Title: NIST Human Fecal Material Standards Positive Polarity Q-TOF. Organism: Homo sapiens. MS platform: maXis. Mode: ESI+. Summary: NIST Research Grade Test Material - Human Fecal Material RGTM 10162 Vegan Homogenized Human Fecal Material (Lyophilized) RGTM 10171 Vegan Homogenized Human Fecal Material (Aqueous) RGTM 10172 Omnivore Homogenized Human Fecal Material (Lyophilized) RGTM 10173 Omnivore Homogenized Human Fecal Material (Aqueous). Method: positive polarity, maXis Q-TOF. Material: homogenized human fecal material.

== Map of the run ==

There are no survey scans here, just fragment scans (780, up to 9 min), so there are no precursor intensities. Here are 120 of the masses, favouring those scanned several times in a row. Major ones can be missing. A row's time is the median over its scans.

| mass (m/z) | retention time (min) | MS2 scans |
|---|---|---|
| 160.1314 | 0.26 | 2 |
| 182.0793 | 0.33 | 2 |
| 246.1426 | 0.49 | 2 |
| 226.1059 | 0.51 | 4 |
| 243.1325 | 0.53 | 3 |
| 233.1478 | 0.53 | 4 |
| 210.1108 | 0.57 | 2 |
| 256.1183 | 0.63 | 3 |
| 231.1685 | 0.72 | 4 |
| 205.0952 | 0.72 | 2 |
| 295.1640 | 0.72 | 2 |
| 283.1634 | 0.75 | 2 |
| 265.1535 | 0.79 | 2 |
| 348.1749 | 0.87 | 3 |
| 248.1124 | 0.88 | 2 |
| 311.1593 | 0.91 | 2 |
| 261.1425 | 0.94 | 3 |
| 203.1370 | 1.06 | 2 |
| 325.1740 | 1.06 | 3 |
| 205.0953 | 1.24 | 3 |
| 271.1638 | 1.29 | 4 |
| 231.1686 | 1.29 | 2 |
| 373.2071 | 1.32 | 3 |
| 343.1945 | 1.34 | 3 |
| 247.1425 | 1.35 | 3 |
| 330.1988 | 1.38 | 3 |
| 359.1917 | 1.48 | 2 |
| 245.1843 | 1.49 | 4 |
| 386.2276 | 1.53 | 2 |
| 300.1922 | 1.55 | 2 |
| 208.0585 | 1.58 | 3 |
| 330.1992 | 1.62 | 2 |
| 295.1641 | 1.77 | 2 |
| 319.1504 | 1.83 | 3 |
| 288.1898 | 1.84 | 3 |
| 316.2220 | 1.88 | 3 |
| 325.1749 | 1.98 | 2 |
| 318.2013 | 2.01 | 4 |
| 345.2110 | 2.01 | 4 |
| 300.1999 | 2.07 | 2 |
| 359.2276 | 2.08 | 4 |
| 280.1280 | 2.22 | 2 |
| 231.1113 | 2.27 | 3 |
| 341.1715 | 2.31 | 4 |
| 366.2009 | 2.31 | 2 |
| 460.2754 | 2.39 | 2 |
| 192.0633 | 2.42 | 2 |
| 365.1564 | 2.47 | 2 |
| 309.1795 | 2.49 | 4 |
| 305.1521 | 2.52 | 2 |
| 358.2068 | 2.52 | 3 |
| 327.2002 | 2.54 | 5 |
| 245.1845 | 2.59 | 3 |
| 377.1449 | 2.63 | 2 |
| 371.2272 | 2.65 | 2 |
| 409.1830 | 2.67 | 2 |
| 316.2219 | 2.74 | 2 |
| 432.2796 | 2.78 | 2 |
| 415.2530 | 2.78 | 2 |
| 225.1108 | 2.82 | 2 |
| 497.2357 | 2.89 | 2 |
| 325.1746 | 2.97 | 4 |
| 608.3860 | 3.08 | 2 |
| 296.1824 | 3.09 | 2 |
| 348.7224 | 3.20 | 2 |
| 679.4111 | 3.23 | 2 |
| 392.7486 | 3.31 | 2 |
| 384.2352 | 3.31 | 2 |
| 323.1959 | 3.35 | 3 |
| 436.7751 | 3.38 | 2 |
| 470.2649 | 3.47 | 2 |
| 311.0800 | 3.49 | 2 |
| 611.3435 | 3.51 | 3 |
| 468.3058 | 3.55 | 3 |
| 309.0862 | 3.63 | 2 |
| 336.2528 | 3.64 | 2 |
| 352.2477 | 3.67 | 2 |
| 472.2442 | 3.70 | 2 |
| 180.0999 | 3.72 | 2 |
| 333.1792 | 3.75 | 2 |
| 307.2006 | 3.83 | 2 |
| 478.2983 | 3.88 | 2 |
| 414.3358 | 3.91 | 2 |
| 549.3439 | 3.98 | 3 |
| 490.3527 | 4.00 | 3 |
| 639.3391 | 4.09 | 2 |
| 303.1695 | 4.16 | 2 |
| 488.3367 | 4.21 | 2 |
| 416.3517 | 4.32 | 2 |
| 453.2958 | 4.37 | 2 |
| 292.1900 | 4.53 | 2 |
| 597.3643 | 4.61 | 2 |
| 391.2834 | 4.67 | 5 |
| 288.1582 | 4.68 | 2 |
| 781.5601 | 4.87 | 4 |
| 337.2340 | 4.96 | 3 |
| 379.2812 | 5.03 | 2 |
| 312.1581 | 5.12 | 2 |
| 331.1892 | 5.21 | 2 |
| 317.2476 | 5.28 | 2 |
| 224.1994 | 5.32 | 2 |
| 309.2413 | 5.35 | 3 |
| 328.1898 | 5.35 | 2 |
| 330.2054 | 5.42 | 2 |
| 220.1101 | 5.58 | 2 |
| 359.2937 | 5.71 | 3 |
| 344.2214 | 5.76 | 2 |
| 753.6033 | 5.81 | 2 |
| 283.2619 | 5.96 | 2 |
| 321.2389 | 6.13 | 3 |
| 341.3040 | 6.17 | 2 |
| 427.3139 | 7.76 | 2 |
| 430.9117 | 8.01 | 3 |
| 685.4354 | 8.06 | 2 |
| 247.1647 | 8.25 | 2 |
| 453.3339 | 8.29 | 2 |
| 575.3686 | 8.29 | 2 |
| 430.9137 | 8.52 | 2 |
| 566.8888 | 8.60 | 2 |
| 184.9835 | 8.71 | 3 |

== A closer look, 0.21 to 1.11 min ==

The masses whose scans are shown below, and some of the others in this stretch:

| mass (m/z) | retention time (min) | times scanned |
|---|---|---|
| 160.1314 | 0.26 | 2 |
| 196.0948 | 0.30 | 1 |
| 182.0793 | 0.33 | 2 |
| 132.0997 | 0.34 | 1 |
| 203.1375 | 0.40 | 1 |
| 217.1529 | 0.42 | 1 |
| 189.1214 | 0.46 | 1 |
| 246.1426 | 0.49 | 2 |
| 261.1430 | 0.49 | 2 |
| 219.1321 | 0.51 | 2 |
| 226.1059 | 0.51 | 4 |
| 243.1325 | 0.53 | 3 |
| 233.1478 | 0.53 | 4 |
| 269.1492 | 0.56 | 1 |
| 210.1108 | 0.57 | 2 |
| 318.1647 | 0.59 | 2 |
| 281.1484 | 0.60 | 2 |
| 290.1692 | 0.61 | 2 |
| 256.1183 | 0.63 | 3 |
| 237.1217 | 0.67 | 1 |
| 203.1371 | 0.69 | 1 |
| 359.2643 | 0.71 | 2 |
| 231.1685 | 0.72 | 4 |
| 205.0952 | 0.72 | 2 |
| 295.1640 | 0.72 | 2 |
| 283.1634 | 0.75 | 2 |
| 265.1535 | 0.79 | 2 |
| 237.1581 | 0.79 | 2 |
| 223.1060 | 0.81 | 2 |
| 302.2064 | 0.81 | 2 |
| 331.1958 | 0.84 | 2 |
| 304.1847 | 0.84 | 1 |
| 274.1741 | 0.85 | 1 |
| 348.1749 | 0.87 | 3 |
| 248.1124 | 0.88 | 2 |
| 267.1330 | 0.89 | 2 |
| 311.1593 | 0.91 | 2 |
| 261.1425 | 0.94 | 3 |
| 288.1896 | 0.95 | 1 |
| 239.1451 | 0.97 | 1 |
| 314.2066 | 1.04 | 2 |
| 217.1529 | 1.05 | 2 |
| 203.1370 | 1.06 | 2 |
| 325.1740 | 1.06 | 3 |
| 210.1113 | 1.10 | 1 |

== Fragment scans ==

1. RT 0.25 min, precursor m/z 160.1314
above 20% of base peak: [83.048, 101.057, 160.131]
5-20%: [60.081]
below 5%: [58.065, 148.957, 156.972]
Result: Ion formula C8H18NO2+; adduct and structure open. Estimated probability 1.00.
Peak formulas, by exact mass: 58.065: C3H8N+; 60.081: C3H10N+; 83.048: C5H7O+; 101.057: C5H9O2+; 160.131: C8H18NO2+ precursor

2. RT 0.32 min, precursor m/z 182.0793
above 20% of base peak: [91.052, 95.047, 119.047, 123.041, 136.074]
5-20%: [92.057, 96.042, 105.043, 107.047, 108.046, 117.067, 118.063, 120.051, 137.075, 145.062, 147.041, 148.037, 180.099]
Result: Level 3: C9H11NO3 | [M+H]+ | Tyrosine or isomer | NC(Cc1ccc(O)cc1)C(=O)O.
Peak formulas, by exact mass: 91.052: C7H7+; 107.047: C7H7O+; 118.063: C8H8N+; 119.047: C8H7O+; 123.041: C7H7O2+; 136.074: C8H10NO+

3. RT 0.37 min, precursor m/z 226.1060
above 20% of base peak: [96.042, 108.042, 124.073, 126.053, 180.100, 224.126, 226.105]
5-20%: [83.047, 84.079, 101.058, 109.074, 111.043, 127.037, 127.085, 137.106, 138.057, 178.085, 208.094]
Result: Ion formula C11H16NO4+; adduct and structure open. Estimated probability 0.99.
Peak formulas, by exact mass: 83.047: C5H7O+; 84.079: C5H10N+; 96.042: C5H6NO+; 101.058: C5H9O2+; 108.042: C6H6NO+; 111.043: C6H7O2+; 124.073: C7H10NO+; 126.053: C6H8NO2+; 127.037: C6H7O3+; 178.085: C10H12NO2+; 180.100: C10H14NO2+; 208.094: C11H14NO3+; 226.105: C11H16NO4+ precursor

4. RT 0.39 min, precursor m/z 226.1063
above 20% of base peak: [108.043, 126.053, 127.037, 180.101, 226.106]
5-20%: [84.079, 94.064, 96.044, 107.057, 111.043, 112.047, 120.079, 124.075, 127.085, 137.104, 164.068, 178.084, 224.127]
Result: Likely formula C11H15NO4 ([M+H]+, ion C11H16NO4+). Estimated probability 0.83.
Peak formulas, by exact mass: 84.079: C5H10N+; 94.064: C6H8N+; 96.044: C5H6NO+; 108.043: C6H6NO+; 111.043: C6H7O2+; 120.079: C8H10N+; 124.075: C7H10NO+; 126.053: C6H8NO2+; 127.037: C6H7O3+; 164.068: C9H10NO2+; 178.084: C10H12NO2+; 180.101: C10H14NO2+; 226.106: C11H16NO4+ precursor
Ranked candidates for C11H15NO4 [M+H]+: Cc1c(O)c(=O)ccn1C1CCC(CO)O1, p=0.06; 5-(3-hydroxy-2-methyl-4-oxo-1-pyridinyl)pentanoic acid, Cc1c(O)c(=O)ccn1CCCCC(=O)O, p=0.06; something else, p=0.88

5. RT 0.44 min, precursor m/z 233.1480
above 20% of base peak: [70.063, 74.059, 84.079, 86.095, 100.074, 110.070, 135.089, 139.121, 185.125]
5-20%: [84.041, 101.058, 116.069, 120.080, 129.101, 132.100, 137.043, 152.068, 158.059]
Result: Likely formula C10H20N2O4 ([M+H]+, ion C10H21N2O4+). Estimated probability 0.98. Likely class: Carboxylic acids and derivatives.
Peak formulas, by exact mass: 70.063: C4H8N+; 74.059: C3H8NO+; 84.079: C5H10N+; 86.095: C5H12N+; 100.074: C5H10NO+; 101.058: C5H9O2+; 116.069: C5H10NO2+; 120.080: C8H10N+; 129.101: C6H13N2O+; 132.100: C6H14NO2+; 135.089: C8H11N2+; 139.121: C8H15N2+; 152.068: C8H10NO2+; 185.125: C9H17N2O2+
Ranked candidates for C10H20N2O4 [M+H]+: Threonylleucine, CC(C)CC(NC(=O)C(N)C(C)O)C(=O)O, p=0.06; Thr-Ile, CCC(C)C(NC(=O)C(N)C(C)O)C(=O)O, p=0.04; something else, p=0.90

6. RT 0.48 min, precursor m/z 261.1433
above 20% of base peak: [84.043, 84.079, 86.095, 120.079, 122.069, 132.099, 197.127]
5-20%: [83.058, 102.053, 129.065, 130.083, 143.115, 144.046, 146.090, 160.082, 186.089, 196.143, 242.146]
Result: Likely formula C11H20N2O5 ([M+H]+, ion C11H21N2O5+). Estimated probability 0.99. Likely class: Carboxylic acids and derivatives.
Peak formulas, by exact mass: 84.043: C4H6NO+; 84.079: C5H10N+; 86.095: C5H12N+; 102.053: C4H8NO2+; 120.079: C8H10N+; 129.065: C5H9N2O2+; 132.099: C6H14NO2+; 143.115: C7H15N2O+; 197.127: C10H17N2O2+
Ranked candidates for C11H20N2O5 [M+H]+: Glu-Leu, CC(C)CC(NC(=O)C(N)CCC(=O)O)C(=O)O, p=0.10; glutamylisoleucine, CCC(C)C(NC(=O)C(N)CCC(=O)O)C(=O)O, p=0.07; gamma-Glu-Ile, CCC(C)C(NC(=O)CCC(N)C(=O)O)C(=O)O, p=0.03; something else, p=0.80

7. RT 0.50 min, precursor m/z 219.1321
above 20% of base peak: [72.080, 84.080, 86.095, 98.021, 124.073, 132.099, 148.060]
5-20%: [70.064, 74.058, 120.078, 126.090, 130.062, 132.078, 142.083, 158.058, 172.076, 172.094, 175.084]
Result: Likely formula C9H18N2O4 ([M+H]+, ion C9H19N2O4+). Estimated probability 0.95. Likely class: Carboxylic acids and derivatives.
Peak formulas, by exact mass: 70.064: C4H8N+; 72.080: C4H10N+; 74.058: C3H8NO+; 84.080: C5H10N+; 86.095: C5H12N+; 126.090: C7H12NO+; 132.099: C6H14NO2+; 148.060: C5H10NO4+; 172.094: C8H14NO3+
Ranked candidates for C9H18N2O4 [M+H]+: Serylleucine, CC(C)CC(NC(=O)C(N)CO)C(=O)O, p=0.07; Ser-Ile, CCC(C)C(NC(=O)C(N)CO)C(=O)O, p=0.04; Leu-Ser, CC(C)CC(N)C(=O)NC(CO)C(=O)O, p=0.03; something else, p=0.86

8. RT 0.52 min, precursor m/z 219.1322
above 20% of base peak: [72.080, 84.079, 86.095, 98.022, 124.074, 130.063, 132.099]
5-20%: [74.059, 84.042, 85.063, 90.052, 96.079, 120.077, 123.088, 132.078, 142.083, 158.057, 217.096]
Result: Likely formula C9H18N2O4 ([M+H]+, ion C9H19N2O4+). Estimated probability 0.98. Likely class: Carboxylic acids and derivatives.
Peak formulas, by exact mass: 72.080: C4H10N+; 74.059: C3H8NO+; 84.042: C4H6NO+; 84.079: C5H10N+; 85.063: C5H9O+; 86.095: C5H12N+; 96.079: C6H10N+; 98.022: C4H4NO2+; 124.074: C7H10NO+; 130.063: C9H8N+; 132.099: C6H14NO2+; 142.083: C7H12NO2+
Ranked candidates for C9H18N2O4 [M+H]+: Serylleucine, CC(C)CC(NC(=O)C(N)CO)C(=O)O, p=0.06; Ser-Ile, CCC(C)C(NC(=O)C(N)CO)C(=O)O, p=0.04; something else, p=0.90

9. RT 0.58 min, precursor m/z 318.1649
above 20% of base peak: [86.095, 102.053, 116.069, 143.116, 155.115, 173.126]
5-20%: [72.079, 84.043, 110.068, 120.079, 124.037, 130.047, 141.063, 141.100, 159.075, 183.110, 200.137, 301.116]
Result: Likely formula C13H23N3O6 ([M+H]+, ion C13H24N3O6+). Estimated probability 0.96.
Peak formulas, by exact mass: 72.079: C4H10N+; 84.043: C4H6NO+; 86.095: C5H12N+; 102.053: C4H8NO2+; 116.069: C5H10NO2+; 120.079: C8H10N+; 124.037: C6H6NO2+; 141.100: C7H13N2O+; 143.116: C7H15N2O+; 155.115: C8H15N2O+; 159.075: C6H11N2O3+; 173.126: C8H17N2O2+; 183.110: C9H15N2O2+; 200.137: C9H18N3O2+

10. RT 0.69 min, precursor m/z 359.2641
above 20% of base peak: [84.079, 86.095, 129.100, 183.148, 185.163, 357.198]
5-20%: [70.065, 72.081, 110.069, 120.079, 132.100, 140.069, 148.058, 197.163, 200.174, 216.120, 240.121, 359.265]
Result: Likely formula C17H34N4O4 ([M+H]+, ion C17H35N4O4+). Estimated probability 0.99.
Peak formulas, by exact mass: 70.065: C4H8N+; 72.081: C4H10N+; 84.079: C5H10N+; 86.095: C5H12N+; 120.079: C8H10N+; 129.100: C6H13N2O+; 132.100: C6H14NO2+; 140.069: C7H10NO2+; 148.058: C5H10NO4+; 183.148: C10H19N2O+; 185.163: C10H21N2O+; 197.163: C11H21N2O+; 200.174: C10H22N3O+; 216.120: C10H18NO4+; 359.265: C17H35N4O4+ precursor
Ranked candidates for C17H34N4O4 [M+H]+: Lys-Val-Ile, CCC(C)C(NC(=O)C(NC(=O)C(N)CCCCN)C(C)C)C(=O)O, p=0.07; Lys-Val-Leu, CC(C)CC(NC(=O)C(NC(=O)C(N)CCCCN)C(C)C)C(=O)O, p=0.04; Val-Lys-Ile, CCC(C)C(NC(=O)C(CCCCN)NC(=O)C(N)C(C)C)C(=O)O, p=0.03; something else, p=0.86

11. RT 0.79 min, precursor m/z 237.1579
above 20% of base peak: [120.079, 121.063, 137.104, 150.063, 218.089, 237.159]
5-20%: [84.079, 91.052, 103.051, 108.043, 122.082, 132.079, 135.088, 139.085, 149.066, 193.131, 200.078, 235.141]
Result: Ion formula probably C13H21N2O2+. The call may need more than this one scan.

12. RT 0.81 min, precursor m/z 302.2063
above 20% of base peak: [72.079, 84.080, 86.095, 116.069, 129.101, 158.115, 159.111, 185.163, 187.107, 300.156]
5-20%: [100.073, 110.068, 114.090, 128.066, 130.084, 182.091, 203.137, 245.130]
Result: Ion formula probably C14H28N3O4+. Estimated probability 0.52.
Peak formulas, by exact mass: 72.079: C4H10N+; 84.080: C5H10N+; 86.095: C5H12N+; 100.073: C5H10NO+; 114.090: C6H12NO+; 116.069: C5H10NO2+; 129.101: C6H13N2O+; 130.084: C6H12NO2+; 158.115: C8H16NO2+; 159.111: C7H15N2O2+; 182.091: C10H14O3+•; 185.163: C10H21N2O+; 187.107: C11H13N3+•; 203.137: C9H19N2O3+
Ranked candidates for C14H27N3O4 [M+H]+: Leu-Val-Ala, CC(C)CC(N)C(=O)NC(C(=O)NC(C)C(=O)O)C(C)C, p=0.22; Val-Leu-Ala, CC(C)CC(NC(=O)C(N)C(C)C)C(=O)NC(C)C(=O)O, p=0.04; Val-Ile-Ala, CCC(C)C(NC(=O)C(N)C(C)C)C(=O)NC(C)C(=O)O, p=0.03; Ala-Val-Ile, CCC(C)C(NC(=O)C(NC(=O)C(C)N)C(C)C)C(=O)O, p=0.03; Ile-Val-Ala, CCC(C)C(N)C(=O)NC(C(=O)NC(C)C(=O)O)C(C)C, p=0.03; something else, p=0.65

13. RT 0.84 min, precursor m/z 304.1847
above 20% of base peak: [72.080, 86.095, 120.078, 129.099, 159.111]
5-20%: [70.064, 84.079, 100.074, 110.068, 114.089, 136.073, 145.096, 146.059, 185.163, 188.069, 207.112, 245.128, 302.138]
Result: Likely formula C13H25N3O5 ([M+H]+, ion C13H26N3O5+). Estimated probability 0.92.
Peak formulas, by exact mass: 70.064: C4H8N+; 72.080: C4H10N+; 84.079: C5H10N+; 86.095: C5H12N+; 100.074: C5H10NO+; 120.078: C8H10N+; 136.073: C8H10NO+; 145.096: C6H13N2O2+; 146.059: C9H8NO+; 159.111: C7H15N2O2+; 185.163: C10H21N2O+

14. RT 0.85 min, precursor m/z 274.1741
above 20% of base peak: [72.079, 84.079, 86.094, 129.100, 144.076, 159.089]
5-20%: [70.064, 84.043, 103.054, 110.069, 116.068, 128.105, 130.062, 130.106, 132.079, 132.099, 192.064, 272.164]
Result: Ion formula probably C12H24N3O4+. This scan alone may not settle the call. Estimated probability 0.67.
Peak formulas, by exact mass: 70.064: C4H8N+; 84.043: C4H6NO+; 84.079: C5H10N+; 103.054: C8H7+; 110.069: C5H8N3+; 116.068: C5H10NO2+; 128.105: C7H14NO+; 129.100: C6H13N2O+; 132.079: C9H10N+; 132.099: C6H14NO2+; 144.076: C5H10N3O2+; 159.089: C10H11N2+

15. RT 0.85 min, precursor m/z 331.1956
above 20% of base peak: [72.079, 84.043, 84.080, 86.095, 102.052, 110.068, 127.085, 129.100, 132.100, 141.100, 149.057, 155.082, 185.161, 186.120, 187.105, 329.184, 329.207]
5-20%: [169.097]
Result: Likely formula C14H26N4O5 ([M+H]+, ion C14H27N4O5+). This scan alone may not settle the call. Estimated probability 0.89.
Peak formulas, by exact mass: 72.079: C4H10N+; 84.043: C4H6NO+; 84.080: C5H10N+; 86.095: C5H12N+; 127.085: C6H11N2O+; 129.100: C6H13N2O+; 132.100: C6H14NO2+; 141.100: C7H13N2O+; 149.057: C9H9O2+; 186.120: C8H16N3O2+; 187.105: C8H15N2O3+

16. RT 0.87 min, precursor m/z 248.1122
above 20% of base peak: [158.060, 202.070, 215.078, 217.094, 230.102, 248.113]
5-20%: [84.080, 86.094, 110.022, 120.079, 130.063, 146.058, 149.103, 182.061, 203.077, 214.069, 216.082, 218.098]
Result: Ion formula probably C11H14N5O2+. Estimated probability 0.55.
Peak formulas, by exact mass: 84.080: C5H10N+; 110.022: C5H4NO2+; 120.079: C8H10N+; 130.063: C9H8N+; 146.058: C9H8NO+; 202.070: C9H8N5O+; 203.077: C9H9N5O+•; 214.069: C10H8N5O+; 215.078: C10H9N5O+•; 217.094: C10H11N5O+•; 230.102: C11H12N5O+; 248.113: C11H14N5O2+ precursor
Ranked candidates for C11H13N5O2 [M+H]+: CC(CO)c1cn2c3nc[nH]c3c(=O)n(C)c2n1 (in silico), p=0.13; something else, p=0.87

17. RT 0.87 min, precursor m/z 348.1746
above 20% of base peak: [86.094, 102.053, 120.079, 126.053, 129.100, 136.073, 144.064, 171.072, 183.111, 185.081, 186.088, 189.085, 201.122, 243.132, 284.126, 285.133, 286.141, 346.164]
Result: Likely formula C14H25N3O7 ([M+H]+, ion C14H26N3O7+). Estimated probability 0.91.
Peak formulas, by exact mass: 86.094: C5H12N+; 102.053: C4H8NO2+; 120.079: C8H10N+; 126.053: C6H8NO2+; 129.100: C6H13N2O+; 144.064: C6H10NO3+; 183.111: C9H15N2O2+; 185.081: C12H11NO+•; 186.088: C12H12NO+; 189.085: C7H13N2O4+; 201.122: C9H17N2O3+; 243.132: C11H19N2O4+
Ranked candidates for C14H25N3O7 [M+H]+: Ser-Glu-Ile, CCC(C)C(NC(=O)C(CCC(=O)O)NC(=O)C(N)CO)C(=O)O, p=0.08; Ser-Glu-Leu, CC(C)CC(NC(=O)C(CCC(=O)O)NC(=O)C(N)CO)C(=O)O, p=0.03; something else, p=0.89

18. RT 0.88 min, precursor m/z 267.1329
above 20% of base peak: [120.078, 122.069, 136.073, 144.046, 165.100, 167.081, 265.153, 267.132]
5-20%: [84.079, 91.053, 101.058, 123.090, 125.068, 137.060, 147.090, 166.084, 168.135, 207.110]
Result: Ion formula probably C13H19N2O4+. Estimated probability 0.65.
Peak formulas, by exact mass: 84.079: C5H10N+; 91.053: C7H7+; 101.058: C5H9O2+; 123.090: C7H11N2+; 136.073: C8H10NO+; 147.090: C9H11N2+; 165.100: C9H13N2O+; 166.084: C9H12NO2+; 167.081: C8H11N2O2+; 168.135: C10H18NO+; 207.110: C11H15N2O2+; 267.132: C13H19N2O4+ precursor
Ranked candidates for C13H18N2O4 [M+H]+: H-Thr-Phe-OH, CC(O)C(N)C(=O)NC(Cc1ccccc1)C(=O)O, p=0.18; something else, p=0.82

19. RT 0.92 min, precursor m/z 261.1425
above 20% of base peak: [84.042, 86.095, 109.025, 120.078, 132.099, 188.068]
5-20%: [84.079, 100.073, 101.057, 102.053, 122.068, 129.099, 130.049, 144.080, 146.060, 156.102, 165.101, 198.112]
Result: Ion formula probably C11H21N2O5+. This scan alone may not settle the call.

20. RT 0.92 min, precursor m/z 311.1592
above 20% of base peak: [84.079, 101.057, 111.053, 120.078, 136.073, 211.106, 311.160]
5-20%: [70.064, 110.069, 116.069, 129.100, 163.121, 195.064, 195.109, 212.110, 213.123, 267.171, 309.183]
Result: Low-mass fragments fit 116.069 C5H10NO2+, 84.079 C5H10N+, 70.064 C4H8N+. Commonly read as 84.079 (lysine or pipecolate immonium), though other structures fit.

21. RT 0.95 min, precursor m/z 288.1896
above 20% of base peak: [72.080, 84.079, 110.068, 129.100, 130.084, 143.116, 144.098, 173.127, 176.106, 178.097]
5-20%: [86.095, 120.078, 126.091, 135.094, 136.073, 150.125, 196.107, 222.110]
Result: Likely formula C13H25N3O4 ([M+H]+, ion C13H26N3O4+). This scan alone may not settle the call. Estimated probability 0.80.
Peak formulas, by exact mass: 72.080: C4H10N+; 84.079: C5H10N+; 86.095: C5H12N+; 120.078: C8H10N+; 126.091: C7H12NO+; 129.100: C6H13N2O+; 130.084: C6H12NO2+; 143.116: C7H15N2O+; 173.127: C8H17N2O2+; 176.106: C11H14NO+; 178.097: C11H14O2+•; 196.107: C11H16O3+•
Ranked candidates for C13H25N3O4 [M+H]+: Gly-Ile-Val, CCC(C)C(NC(=O)CN)C(=O)NC(C(=O)O)C(C)C, p=0.06; Gly-Val-Ile, CCC(C)C(NC(=O)C(NC(=O)CN)C(C)C)C(=O)O, p=0.04; Gly-Leu-Val, CC(C)CC(NC(=O)CN)C(=O)NC(C(=O)O)C(C)C, p=0.03; something else, p=0.87

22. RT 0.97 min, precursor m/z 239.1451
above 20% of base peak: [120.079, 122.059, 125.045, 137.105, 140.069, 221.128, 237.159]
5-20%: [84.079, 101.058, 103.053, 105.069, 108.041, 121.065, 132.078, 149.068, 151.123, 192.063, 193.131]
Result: Possibly a dimer of the ion at 120.079. Low-mass fragments fit 105.069 C8H9+, 84.079 C5H10N+. Commonly read as 84.079 (lysine or pipecolate immonium), though other structures fit.

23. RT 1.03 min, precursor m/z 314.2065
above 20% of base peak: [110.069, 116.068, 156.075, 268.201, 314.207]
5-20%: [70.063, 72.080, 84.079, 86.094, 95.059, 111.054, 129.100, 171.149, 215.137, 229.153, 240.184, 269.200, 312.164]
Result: Ion formula C15H28N3O4+; adduct and structure open. Estimated probability 0.99.
Peak formulas, by exact mass: 70.063: C4H8N+; 72.080: C4H10N+; 84.079: C5H10N+; 86.094: C5H12N+; 95.059: C5H7N2+; 110.069: C5H8N3+; 111.054: C5H7N2O+; 129.100: C6H13N2O+; 156.075: C6H10N3O2+; 215.137: C10H19N2O3+; 229.153: C11H21N2O3+; 268.201: C14H26N3O2+; 314.207: C15H28N3O4+ precursor

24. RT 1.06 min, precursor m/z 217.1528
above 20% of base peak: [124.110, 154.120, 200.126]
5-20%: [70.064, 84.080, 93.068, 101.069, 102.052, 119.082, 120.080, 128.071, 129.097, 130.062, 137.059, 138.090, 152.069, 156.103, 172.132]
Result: Ion formula probably C10H21N2O3+. Estimated probability 0.76. Likely class: Carboxylic acids and derivatives. This scan alone may not settle the call.
Peak formulas, by exact mass: 70.064: C4H8N+; 84.080: C5H10N+; 101.069: C4H9N2O+; 120.080: C8H10N+; 124.110: C8H14N+; 138.090: C8H12NO+; 154.120: C9H16NO+; 172.132: C9H18NO2+; 200.126: C10H18NO3+

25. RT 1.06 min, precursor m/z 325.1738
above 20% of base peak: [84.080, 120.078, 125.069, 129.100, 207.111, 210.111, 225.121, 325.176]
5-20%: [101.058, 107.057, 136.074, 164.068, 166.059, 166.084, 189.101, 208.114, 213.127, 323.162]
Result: Low-mass fragments fit 84.080 C5H10N+. Commonly read as 84.080 (lysine or pipecolate immonium), though other structures fit.

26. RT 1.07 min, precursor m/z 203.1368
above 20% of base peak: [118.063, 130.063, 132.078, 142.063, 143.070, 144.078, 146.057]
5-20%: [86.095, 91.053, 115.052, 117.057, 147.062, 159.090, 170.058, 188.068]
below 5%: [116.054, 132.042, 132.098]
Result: [M+H]+ of C9H18N2O3; a weak lead is Ala-Leu, CC(C)CC(NC(=O)C(C)N)C(=O)O or something close to it.

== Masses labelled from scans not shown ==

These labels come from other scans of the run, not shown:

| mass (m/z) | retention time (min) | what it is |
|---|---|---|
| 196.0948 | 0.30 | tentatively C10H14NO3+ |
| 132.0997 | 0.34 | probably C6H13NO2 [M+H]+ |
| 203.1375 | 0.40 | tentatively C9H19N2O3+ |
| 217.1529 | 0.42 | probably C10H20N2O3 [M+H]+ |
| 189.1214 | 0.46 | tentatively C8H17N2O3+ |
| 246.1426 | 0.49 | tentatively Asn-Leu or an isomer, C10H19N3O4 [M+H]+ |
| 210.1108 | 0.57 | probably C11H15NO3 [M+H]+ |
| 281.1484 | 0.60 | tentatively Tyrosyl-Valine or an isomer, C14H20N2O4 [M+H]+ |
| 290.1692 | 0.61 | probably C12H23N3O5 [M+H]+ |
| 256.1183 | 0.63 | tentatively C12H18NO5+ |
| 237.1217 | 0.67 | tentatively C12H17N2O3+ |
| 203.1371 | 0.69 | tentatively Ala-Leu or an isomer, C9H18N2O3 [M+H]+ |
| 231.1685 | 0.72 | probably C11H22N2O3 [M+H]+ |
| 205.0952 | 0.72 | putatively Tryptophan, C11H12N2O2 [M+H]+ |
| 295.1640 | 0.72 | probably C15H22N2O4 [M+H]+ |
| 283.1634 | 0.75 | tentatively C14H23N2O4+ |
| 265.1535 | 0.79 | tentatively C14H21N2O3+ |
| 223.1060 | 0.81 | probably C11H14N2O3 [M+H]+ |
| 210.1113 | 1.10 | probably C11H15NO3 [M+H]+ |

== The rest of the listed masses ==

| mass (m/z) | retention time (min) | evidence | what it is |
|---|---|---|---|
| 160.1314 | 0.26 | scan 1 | C8H18NO2+ |
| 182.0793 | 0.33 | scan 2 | tentatively Tyrosine or an isomer, C9H11NO3 [M+H]+ |
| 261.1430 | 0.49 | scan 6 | probably C11H20N2O5 [M+H]+ |
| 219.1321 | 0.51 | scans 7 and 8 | probably C9H18N2O4 [M+H]+ |
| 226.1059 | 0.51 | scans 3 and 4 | probably C11H15NO4 [M+H]+ |
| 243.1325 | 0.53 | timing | probably [M+NH4]+ of the molecule that gives 226.1059 (C11H15NO4) |
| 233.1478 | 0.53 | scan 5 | probably C10H20N2O4 [M+H]+ |
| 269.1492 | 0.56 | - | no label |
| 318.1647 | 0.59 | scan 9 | probably C13H23N3O6 [M+H]+ |
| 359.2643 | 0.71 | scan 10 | probably C17H34N4O4 [M+H]+ |
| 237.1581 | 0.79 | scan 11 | tentatively C13H21N2O2+ |
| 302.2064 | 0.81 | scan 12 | tentatively C14H28N3O4+ |
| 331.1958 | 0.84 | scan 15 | probably C14H26N4O5 [M+H]+ |
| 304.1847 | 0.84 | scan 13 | probably C13H25N3O5 [M+H]+ |
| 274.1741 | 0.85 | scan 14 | tentatively C12H24N3O4+ |
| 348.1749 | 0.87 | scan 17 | probably C14H25N3O7 [M+H]+ |
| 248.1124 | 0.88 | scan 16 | tentatively C11H14N5O2+ |
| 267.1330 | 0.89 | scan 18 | tentatively C13H19N2O4+ |
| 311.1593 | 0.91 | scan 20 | no label |
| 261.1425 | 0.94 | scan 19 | tentatively C11H21N2O5+ |
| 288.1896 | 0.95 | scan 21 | probably C13H25N3O4 [M+H]+ |
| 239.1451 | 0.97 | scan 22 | no label |
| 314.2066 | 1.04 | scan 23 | C15H28N3O4+ |
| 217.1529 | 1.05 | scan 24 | tentatively C10H21N2O3+ |
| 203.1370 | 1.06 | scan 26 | tentatively Ala-Leu or an isomer, C9H18N2O3 [M+H]+ |
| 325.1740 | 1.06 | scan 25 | no label |

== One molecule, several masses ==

- At 0.51 min, 2 masses probably come from one molecule, C11H15NO4: 226.1059 [M+H]+ and 243.1325 [M+NH4]+.